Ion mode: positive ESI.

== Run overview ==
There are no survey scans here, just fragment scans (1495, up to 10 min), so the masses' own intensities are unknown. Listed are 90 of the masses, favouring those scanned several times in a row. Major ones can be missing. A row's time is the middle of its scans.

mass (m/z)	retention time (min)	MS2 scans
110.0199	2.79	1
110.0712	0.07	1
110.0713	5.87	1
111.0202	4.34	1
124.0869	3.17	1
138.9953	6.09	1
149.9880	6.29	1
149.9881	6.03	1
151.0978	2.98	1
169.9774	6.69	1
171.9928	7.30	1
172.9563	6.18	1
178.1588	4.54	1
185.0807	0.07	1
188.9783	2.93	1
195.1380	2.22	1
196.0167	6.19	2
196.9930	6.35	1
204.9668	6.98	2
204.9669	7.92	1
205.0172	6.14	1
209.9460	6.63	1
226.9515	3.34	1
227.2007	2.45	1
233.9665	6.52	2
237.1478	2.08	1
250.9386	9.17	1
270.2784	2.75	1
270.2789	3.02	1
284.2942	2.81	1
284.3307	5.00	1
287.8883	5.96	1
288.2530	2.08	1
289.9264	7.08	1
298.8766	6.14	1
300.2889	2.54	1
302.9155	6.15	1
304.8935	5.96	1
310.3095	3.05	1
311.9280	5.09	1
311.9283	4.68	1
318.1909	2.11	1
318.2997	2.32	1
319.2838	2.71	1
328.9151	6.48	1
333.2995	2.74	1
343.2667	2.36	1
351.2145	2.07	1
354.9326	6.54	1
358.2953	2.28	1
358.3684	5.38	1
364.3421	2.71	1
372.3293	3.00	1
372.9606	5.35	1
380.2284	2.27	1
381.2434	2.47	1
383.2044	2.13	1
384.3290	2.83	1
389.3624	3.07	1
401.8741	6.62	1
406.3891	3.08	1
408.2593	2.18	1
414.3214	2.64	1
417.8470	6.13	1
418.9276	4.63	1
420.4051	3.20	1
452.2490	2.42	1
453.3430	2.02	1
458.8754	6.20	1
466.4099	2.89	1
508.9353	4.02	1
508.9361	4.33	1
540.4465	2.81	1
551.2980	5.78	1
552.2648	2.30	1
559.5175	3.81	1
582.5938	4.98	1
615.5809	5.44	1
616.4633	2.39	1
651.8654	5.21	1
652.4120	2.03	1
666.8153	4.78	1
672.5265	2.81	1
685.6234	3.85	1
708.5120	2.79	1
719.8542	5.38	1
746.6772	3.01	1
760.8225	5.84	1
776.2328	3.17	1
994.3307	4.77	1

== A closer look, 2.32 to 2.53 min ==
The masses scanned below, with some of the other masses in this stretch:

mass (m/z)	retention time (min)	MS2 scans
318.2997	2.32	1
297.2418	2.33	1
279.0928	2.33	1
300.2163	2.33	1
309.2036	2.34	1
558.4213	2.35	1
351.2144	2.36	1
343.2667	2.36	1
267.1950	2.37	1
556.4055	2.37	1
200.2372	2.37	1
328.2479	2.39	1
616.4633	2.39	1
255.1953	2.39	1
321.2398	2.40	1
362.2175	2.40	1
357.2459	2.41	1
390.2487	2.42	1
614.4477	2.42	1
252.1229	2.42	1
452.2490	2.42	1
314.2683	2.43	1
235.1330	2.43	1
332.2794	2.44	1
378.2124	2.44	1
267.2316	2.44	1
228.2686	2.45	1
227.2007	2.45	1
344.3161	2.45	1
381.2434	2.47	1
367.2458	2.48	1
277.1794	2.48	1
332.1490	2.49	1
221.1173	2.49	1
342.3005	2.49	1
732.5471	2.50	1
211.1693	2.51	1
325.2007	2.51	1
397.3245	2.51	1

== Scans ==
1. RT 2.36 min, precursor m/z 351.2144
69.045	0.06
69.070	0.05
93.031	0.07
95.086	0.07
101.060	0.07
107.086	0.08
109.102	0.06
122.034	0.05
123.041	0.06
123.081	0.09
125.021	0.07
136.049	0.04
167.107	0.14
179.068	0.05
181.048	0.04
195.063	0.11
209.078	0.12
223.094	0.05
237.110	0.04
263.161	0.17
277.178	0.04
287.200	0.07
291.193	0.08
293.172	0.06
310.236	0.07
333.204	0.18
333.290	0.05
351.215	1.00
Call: Best ion formula, uncertain: C20H31O5+. The call may need more than this one scan.

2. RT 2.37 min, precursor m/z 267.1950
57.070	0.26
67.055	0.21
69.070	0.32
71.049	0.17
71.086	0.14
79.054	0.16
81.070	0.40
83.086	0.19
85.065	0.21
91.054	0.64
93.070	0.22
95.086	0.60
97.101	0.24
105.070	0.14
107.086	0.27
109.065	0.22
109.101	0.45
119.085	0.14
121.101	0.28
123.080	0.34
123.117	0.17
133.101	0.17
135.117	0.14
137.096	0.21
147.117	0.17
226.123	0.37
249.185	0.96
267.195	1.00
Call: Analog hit: FA 18:3;O | [M+H]+ | delta -28.0313 | -C2H4. Formula C16H26O3, [M+H]+. Suggests C2H4 fewer (chain two carbons shorter). The formula is firmer than the structure.
Peak assignments:
267.195: precursor
249.185: C16H25O2+
147.117: C11H15+
137.096: C9H13O+
135.117: C10H15+
133.101: C10H13+
123.117: C9H15+
123.080: C8H11O+
121.101: C9H13+
119.085: C9H11+
109.101: C8H13+
109.065: C7H9O+
107.086: C8H11+
105.070: C8H9+
97.101: C7H13+
95.086: C7H11+
93.070: C7H9+
91.054: C7H7+
85.065: C5H9O+
83.086: C6H11+
81.070: C6H9+
79.054: C6H7+
71.086: C5H11+
71.049: C4H7O+
69.070: C5H9+
67.055: C5H7+
57.070: C4H9+

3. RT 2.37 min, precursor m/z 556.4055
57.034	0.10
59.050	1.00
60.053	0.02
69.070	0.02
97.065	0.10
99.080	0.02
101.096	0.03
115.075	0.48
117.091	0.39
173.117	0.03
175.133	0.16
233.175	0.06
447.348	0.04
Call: Likely formula C27H54O10 ([M+NH4]+, ion C27H58NO10+).
Peak assignments:
233.175: C12H25O4+
175.133: C9H19O3+
117.091: C6H13O2+
115.075: C6H11O2+
97.065: C6H9O+
59.050: C3H7O+
57.034: C3H5O+
Chance of each structure for C27H54O10 [M+NH4]+:
CC(O)COC(C)COC(C)COC(C)COC(C)COC(C)COC(C)COC(C)COCC1CO1 (in silico) 11%
CC(CO)OCC(C)OCC(C)OCC(C)OCC(C)OCC(C)OCC(C)OCC(C)OCC1CO1 (in silico) 3%
something else 86%

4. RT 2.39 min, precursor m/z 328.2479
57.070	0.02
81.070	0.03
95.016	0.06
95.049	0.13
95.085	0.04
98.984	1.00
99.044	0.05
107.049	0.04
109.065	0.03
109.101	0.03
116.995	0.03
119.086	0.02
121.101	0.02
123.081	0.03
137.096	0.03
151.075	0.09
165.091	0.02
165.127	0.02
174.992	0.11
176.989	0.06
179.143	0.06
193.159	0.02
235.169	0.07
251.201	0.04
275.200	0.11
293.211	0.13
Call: Likely formula C18H30O4 ([M+NH4]+, ion C18H34NO4+). Much of the strong signal is not assigned to this ion.

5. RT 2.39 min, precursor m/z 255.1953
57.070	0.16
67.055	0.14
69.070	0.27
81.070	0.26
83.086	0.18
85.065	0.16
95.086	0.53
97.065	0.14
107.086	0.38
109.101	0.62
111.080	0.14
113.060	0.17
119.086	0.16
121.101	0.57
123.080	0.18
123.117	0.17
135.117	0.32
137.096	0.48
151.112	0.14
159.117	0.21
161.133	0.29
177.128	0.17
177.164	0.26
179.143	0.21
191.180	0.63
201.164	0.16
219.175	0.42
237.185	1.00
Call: Likely formula C15H26O3 ([M+H]+, ion C15H27O3+).
Peak assignments:
237.185: C15H25O2+
219.175: C15H23O+
201.164: C15H21+
191.180: C14H23+
179.143: C12H19O+
177.164: C13H21+
177.128: C12H17O+
161.133: C12H17+
159.117: C12H15+
151.112: C10H15O+
137.096: C9H13O+
135.117: C10H15+
123.117: C9H15+
123.080: C8H11O+
121.101: C9H13+
119.086: C9H11+
113.060: C6H9O2+
111.080: C7H11O+
109.101: C8H13+
107.086: C8H11+
97.065: C6H9O+
95.086: C7H11+
85.065: C5H9O+
83.086: C6H11+
81.070: C6H9+
69.070: C5H9+
67.055: C5H7+
57.070: C4H9+

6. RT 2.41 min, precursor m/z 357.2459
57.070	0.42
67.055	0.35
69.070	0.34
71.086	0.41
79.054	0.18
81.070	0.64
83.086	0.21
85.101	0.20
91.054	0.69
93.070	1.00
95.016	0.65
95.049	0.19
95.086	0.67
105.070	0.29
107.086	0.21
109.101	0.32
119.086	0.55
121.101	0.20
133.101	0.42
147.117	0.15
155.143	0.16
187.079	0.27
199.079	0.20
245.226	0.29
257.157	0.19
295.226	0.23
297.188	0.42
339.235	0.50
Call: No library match. Ranked ion formulas (unconfirmed): C20H37O3S+ 0.62. Assuming C20H37O3S+: peaks explained: 339.235 C20H35O2S+, 297.188 C17H29O2S+, 295.226 C18H31O3+, 257.157 C14H25O2S+, 245.226 C18H29+, 199.079 C10H15O2S+, 187.079 C9H15O2S+, 155.143 C10H19O+, 147.117 C11H15+, 133.101 C10H13+, 121.101 C9H13+, 119.086 C9H11+, 109.101 C8H13+, 107.086 C8H11+, 105.070 C8H9+, 95.086 C7H11+, 95.049 C6H7O+, 95.016 C2H7O2S+, 93.070 C7H9+, 91.054 C7H7+, 85.101 C6H13+, 83.086 C6H11+, 81.070 C6H9+, 79.054 C6H7+, 71.086 C5H11+, 69.070 C5H9+, 67.055 C5H7+, 57.070 C4H9+. Neutral losses: H2O to 339.235.

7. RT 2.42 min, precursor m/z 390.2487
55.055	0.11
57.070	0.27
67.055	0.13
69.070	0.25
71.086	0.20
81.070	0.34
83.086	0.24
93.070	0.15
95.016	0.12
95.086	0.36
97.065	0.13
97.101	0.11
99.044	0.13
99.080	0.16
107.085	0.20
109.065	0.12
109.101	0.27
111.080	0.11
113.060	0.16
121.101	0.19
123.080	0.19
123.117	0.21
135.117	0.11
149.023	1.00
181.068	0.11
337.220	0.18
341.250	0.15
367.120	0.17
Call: Best ion formula, uncertain: C19H36NO7+. The call may need more than this one scan.
Peak assignments:
149.023: C8H5O3+
135.117: C10H15+
123.117: C9H15+
123.080: C8H11O+
121.101: C9H13+
113.060: C6H9O2+
111.080: C7H11O+
109.101: C8H13+
109.065: C7H9O+
107.085: C8H11+
99.080: C6H11O+
99.044: C5H7O2+
97.101: C7H13+
97.065: C6H9O+
95.086: C7H11+
93.070: C7H9+
83.086: C6H11+
81.070: C6H9+
71.086: C5H11+
69.070: C5H9+
67.055: C5H7+
57.070: C4H9+
55.055: C4H7+

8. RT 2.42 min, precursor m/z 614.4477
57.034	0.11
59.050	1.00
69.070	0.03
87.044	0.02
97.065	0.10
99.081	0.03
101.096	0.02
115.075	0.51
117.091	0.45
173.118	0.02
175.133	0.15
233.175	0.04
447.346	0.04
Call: Likely formula C30H60O11 ([M+NH4]+, ion C30H64NO11+). Likely class: Organooxygen compounds.
Peak assignments:
175.133: C9H19O3+
117.091: C6H13O2+
115.075: C6H11O2+
97.065: C6H9O+
59.050: C3H7O+
57.034: C3H5O+
Chance of each structure for C30H60O11 [M+NH4]+:
CC(O)COC(C)COC(C)COC(C)COC(C)COC(C)COC(C)COC(C)COC(C)COCC1CO1 (in silico) 16%
CC(CO)OCC(C)OCC(C)OCC(C)OCC(C)OCC(C)OCC(C)OCC(C)OCC(C)OCC1CO1 (in silico) 6%
something else 78%

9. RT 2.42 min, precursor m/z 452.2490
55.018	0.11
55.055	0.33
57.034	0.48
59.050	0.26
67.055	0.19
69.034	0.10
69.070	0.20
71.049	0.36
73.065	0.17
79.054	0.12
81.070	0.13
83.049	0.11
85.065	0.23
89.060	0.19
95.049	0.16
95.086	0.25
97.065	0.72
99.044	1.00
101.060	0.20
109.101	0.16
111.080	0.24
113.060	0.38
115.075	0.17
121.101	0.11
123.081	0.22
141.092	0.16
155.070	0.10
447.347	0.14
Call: Best ion formula, uncertain: C20H38NO10+. Another ion of the same compound would help confirm this.
Peak assignments:
155.070: C8H11O3+
141.092: C8H13O2+
123.081: C8H11O+
121.101: C9H13+
115.075: C6H11O2+
113.060: C6H9O2+
111.080: C7H11O+
109.101: C8H13+
101.060: C5H9O2+
99.044: C5H7O2+
97.065: C6H9O+
95.086: C7H11+
95.049: C6H7O+
89.060: C4H9O2+
85.065: C5H9O+
83.049: C5H7O+
81.070: C6H9+
79.054: C6H7+
73.065: C4H9O+
71.049: C4H7O+
69.070: C5H9+
69.034: C4H5O+
67.055: C5H7+
59.050: C3H7O+
57.034: C3H5O+
55.055: C4H7+
55.018: C3H3O+

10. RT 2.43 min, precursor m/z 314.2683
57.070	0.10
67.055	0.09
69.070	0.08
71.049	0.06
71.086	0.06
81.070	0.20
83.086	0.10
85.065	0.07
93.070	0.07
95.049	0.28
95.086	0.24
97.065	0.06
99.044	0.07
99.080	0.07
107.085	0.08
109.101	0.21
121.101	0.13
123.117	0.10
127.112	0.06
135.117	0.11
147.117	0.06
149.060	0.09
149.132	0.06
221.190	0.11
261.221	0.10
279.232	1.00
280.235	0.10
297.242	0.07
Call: Composition C18H36NO3+; not identified further.
Peak assignments:
297.242: C18H33O3+
279.232: C18H31O2+
261.221: C18H29O+
221.190: C15H25O+
149.132: C11H17+
147.117: C11H15+
135.117: C10H15+
127.112: C8H15O+
123.117: C9H15+
121.101: C9H13+
109.101: C8H13+
107.085: C8H11+
99.080: C6H11O+
99.044: C5H7O2+
97.065: C6H9O+
95.086: C7H11+
95.049: C6H7O+
93.070: C7H9+
85.065: C5H9O+
83.086: C6H11+
81.070: C6H9+
71.086: C5H11+
71.049: C4H7O+
69.070: C5H9+
67.055: C5H7+
57.070: C4H9+

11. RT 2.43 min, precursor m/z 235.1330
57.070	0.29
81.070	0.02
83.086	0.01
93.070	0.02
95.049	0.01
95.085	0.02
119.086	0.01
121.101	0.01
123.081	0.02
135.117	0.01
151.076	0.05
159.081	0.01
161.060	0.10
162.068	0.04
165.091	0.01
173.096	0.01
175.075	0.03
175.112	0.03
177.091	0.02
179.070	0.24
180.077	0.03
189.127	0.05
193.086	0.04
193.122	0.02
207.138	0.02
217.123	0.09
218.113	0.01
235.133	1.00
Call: Composition C14H19O3+; not identified further.
Peak assignments:
235.133: precursor
217.123: C14H17O2+
207.138: C13H19O2+
193.122: C12H17O2+
193.086: C11H13O3+
189.127: C13H17O+
179.070: C10H11O3+
177.091: C11H13O2+
175.112: C12H15O+
175.075: C11H11O2+
165.091: C10H13O2+
162.068: C10H10O2+•
161.060: C10H9O2+
159.081: C11H11O+
151.076: C9H11O2+
123.081: C8H11O+
121.101: C9H13+
119.086: C9H11+
95.085: C7H11+
95.049: C6H7O+
93.070: C7H9+
81.070: C6H9+
57.070: C4H9+

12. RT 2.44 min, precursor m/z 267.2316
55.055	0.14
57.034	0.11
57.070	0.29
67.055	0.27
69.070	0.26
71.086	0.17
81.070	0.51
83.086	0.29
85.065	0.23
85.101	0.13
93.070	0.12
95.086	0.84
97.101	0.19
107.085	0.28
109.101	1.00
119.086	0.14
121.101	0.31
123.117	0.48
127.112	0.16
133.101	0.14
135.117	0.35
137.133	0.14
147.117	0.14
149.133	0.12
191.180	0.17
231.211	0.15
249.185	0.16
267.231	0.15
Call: Composition C17H31O2+; not identified further.
Peak assignments:
267.231: precursor
231.211: C17H27+
191.180: C14H23+
149.133: C11H17+
137.133: C10H17+
135.117: C10H15+
133.101: C10H13+
127.112: C8H15O+
123.117: C9H15+
121.101: C9H13+
119.086: C9H11+
109.101: C8H13+
107.085: C8H11+
97.101: C7H13+
95.086: C7H11+
93.070: C7H9+
85.101: C6H13+
85.065: C5H9O+
83.086: C6H11+
81.070: C6H9+
71.086: C5H11+
69.070: C5H9+
67.055: C5H7+
57.070: C4H9+
57.034: C3H5O+
55.055: C4H7+

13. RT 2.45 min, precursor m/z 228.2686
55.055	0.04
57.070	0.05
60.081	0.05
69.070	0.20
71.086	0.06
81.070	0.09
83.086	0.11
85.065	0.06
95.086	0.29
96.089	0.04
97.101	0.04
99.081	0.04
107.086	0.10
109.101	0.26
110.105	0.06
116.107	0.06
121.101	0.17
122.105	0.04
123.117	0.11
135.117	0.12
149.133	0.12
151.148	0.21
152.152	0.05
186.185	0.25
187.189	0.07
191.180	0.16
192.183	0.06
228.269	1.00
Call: Best ion formula, uncertain: C15H34N+.

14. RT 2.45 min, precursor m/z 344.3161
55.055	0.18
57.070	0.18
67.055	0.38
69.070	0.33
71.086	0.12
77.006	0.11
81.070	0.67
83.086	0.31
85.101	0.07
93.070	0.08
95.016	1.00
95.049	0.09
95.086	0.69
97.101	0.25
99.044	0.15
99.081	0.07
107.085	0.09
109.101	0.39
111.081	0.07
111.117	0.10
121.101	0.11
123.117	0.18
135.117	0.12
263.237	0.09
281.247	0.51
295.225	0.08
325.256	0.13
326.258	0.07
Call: Likely formula C20H38O3 ([M+NH4]+, ion C20H42NO3+).
Peak assignments:
281.247: C18H33O2+
263.237: C18H31O+
135.117: C10H15+
123.117: C9H15+
121.101: C9H13+
111.117: C8H15+
111.081: C7H11O+
109.101: C8H13+
107.085: C8H11+
99.081: C6H11O+
99.044: C5H7O2+
97.101: C7H13+
95.086: C7H11+
95.049: C6H7O+
93.070: C7H9+
85.101: C6H13+
83.086: C6H11+
81.070: C6H9+
71.086: C5H11+
69.070: C5H9+
67.055: C5H7+
57.070: C4H9+
55.055: C4H7+

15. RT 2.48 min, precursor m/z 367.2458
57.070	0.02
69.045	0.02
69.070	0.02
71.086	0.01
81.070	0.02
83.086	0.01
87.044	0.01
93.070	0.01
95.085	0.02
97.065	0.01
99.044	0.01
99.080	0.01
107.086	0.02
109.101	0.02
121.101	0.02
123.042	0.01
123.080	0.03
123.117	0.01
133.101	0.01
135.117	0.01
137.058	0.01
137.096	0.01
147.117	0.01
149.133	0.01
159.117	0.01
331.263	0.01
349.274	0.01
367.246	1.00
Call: Best ion formula, uncertain: C21H35O5+.
Peak assignments:
367.246: precursor
159.117: C12H15+
149.133: C11H17+
147.117: C11H15+
137.096: C9H13O+
135.117: C10H15+
133.101: C10H13+
123.117: C9H15+
123.080: C8H11O+
121.101: C9H13+
109.101: C8H13+
107.086: C8H11+
99.080: C6H11O+
99.044: C5H7O2+
97.065: C6H9O+
95.085: C7H11+
93.070: C7H9+
87.044: C4H7O2+
83.086: C6H11+
81.070: C6H9+
71.086: C5H11+
69.070: C5H9+
57.070: C4H9+

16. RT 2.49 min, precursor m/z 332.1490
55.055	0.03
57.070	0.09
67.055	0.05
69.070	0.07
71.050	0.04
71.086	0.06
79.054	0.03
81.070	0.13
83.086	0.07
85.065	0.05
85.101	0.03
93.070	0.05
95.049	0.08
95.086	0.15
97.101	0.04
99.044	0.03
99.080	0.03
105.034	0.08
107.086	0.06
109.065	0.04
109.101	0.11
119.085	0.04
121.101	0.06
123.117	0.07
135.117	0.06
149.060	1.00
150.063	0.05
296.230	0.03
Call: [M+NH4]+ of C18H18O5; probably Diethylene glycol dibenzoate, O=C(OCCOCCOC(=O)c1ccccc1)c1ccccc1 or a near isomer.
Peak assignments:
149.060: C9H9O2+
135.117: C10H15+
123.117: C9H15+
121.101: C9H13+
109.101: C8H13+
107.086: C8H11+
105.034: C7H5O+
95.086: C7H11+
95.049: C6H7O+
93.070: C7H9+
85.065: C5H9O+
83.086: C6H11+
81.070: C6H9+
71.086: C5H11+
69.070: C5H9+
67.055: C5H7+
57.070: C4H9+
Chance of each structure for C18H18O5 [M+NH4]+:
Diethylene glycol dibenzoate, O=C(OCCOCCOC(=O)c1ccccc1)c1ccccc1 33%
something else 67%

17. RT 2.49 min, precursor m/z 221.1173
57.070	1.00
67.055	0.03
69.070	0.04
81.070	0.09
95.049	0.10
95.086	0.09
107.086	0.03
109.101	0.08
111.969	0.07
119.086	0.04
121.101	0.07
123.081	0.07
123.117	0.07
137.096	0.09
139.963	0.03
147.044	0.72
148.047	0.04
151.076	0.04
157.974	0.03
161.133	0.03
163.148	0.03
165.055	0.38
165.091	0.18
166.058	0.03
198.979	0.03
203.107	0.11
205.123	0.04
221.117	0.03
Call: Likely formula C13H16O3 ([M+H]+, ion C13H17O3+).
Peak assignments:
221.117: precursor
203.107: C13H15O2+
165.091: C10H13O2+
165.055: C9H9O3+
147.044: C9H7O2+
137.096: C9H13O+
123.117: C9H15+
123.081: C8H11O+
121.101: C9H13+
109.101: C8H13+
95.086: C7H11+
95.049: C6H7O+
81.070: C6H9+
57.070: C4H9+
Chance of each structure for C13H16O3 [M+H]+:
3-(3-tert-butyl-4-hydroxyphenyl)prop-2-enoic acid, CC(C)(C)c1cc(C=CC(=O)O)ccc1O 47%
3-(4-butoxyphenyl)prop-2-enoic acid, CCCCOc1ccc(C=CC(=O)O)cc1 6%
3-(5-tert-butyl-2-hydroxyphenyl)prop-2-enoic acid, CC(C)(C)c1ccc(O)c(C=CC(=O)O)c1 5%
3-[4-(2-methylpropoxy)phenyl]prop-2-enoic acid, CC(C)COc1ccc(C=CC(=O)O)cc1 4%
something else 38%

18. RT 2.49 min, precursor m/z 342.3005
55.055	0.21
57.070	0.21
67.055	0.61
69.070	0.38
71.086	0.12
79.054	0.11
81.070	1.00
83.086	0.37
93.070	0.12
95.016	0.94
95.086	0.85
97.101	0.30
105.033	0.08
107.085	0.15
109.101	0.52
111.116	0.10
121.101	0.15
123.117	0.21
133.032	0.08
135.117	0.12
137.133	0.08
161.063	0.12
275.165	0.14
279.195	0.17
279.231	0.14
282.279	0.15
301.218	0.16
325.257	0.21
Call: Composition C20H40NO3+; not identified further.
Peak assignments:
282.279: C18H36NO+
279.231: C18H31O2+
137.133: C10H17+
135.117: C10H15+
123.117: C9H15+
121.101: C9H13+
111.116: C8H15+
109.101: C8H13+
107.085: C8H11+
105.033: C7H5O+
97.101: C7H13+
95.086: C7H11+
93.070: C7H9+
83.086: C6H11+
81.070: C6H9+
79.054: C6H7+
71.086: C5H11+
69.070: C5H9+
67.055: C5H7+
57.070: C4H9+
55.055: C4H7+

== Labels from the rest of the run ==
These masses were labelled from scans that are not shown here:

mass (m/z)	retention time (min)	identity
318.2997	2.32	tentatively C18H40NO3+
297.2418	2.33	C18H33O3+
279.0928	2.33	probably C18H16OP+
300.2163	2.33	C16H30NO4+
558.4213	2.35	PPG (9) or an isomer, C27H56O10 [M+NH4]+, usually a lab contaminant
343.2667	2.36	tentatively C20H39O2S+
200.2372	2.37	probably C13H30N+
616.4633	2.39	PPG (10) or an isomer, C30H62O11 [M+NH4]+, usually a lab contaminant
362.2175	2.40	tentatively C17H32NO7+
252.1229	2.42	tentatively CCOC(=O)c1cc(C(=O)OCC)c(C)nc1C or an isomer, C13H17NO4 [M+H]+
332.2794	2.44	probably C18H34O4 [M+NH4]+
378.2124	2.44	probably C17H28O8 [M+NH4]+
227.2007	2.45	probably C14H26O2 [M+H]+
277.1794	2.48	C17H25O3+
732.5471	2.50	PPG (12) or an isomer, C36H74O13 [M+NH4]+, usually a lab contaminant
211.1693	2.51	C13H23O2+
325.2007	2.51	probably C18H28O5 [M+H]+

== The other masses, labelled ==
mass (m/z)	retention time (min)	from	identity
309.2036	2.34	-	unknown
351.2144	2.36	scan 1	tentatively C20H31O5+
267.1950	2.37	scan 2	probably C16H26O3 [M+H]+
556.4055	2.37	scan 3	probably C27H54O10 [M+NH4]+
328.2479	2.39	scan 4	probably C18H30O4 [M+NH4]+ (the spectrum may be mixed)
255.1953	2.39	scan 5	probably C15H26O3 [M+H]+
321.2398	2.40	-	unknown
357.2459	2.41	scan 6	unknown
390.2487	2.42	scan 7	tentatively C19H36NO7+
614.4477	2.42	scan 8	probably C30H60O11 [M+NH4]+
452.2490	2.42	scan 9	tentatively C20H38NO10+
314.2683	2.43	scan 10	C18H36NO3+
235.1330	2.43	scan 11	C14H19O3+
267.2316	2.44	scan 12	C17H31O2+
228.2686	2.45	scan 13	tentatively C15H34N+
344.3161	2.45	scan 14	probably C20H38O3 [M+NH4]+
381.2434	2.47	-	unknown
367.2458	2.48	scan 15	tentatively C21H35O5+
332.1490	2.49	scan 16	likely Diethylene glycol dibenzoate or an isomer, C18H18O5 [M+NH4]+, usually a lab contaminant
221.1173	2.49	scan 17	probably C13H16O3 [M+H]+
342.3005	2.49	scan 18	C20H40NO3+
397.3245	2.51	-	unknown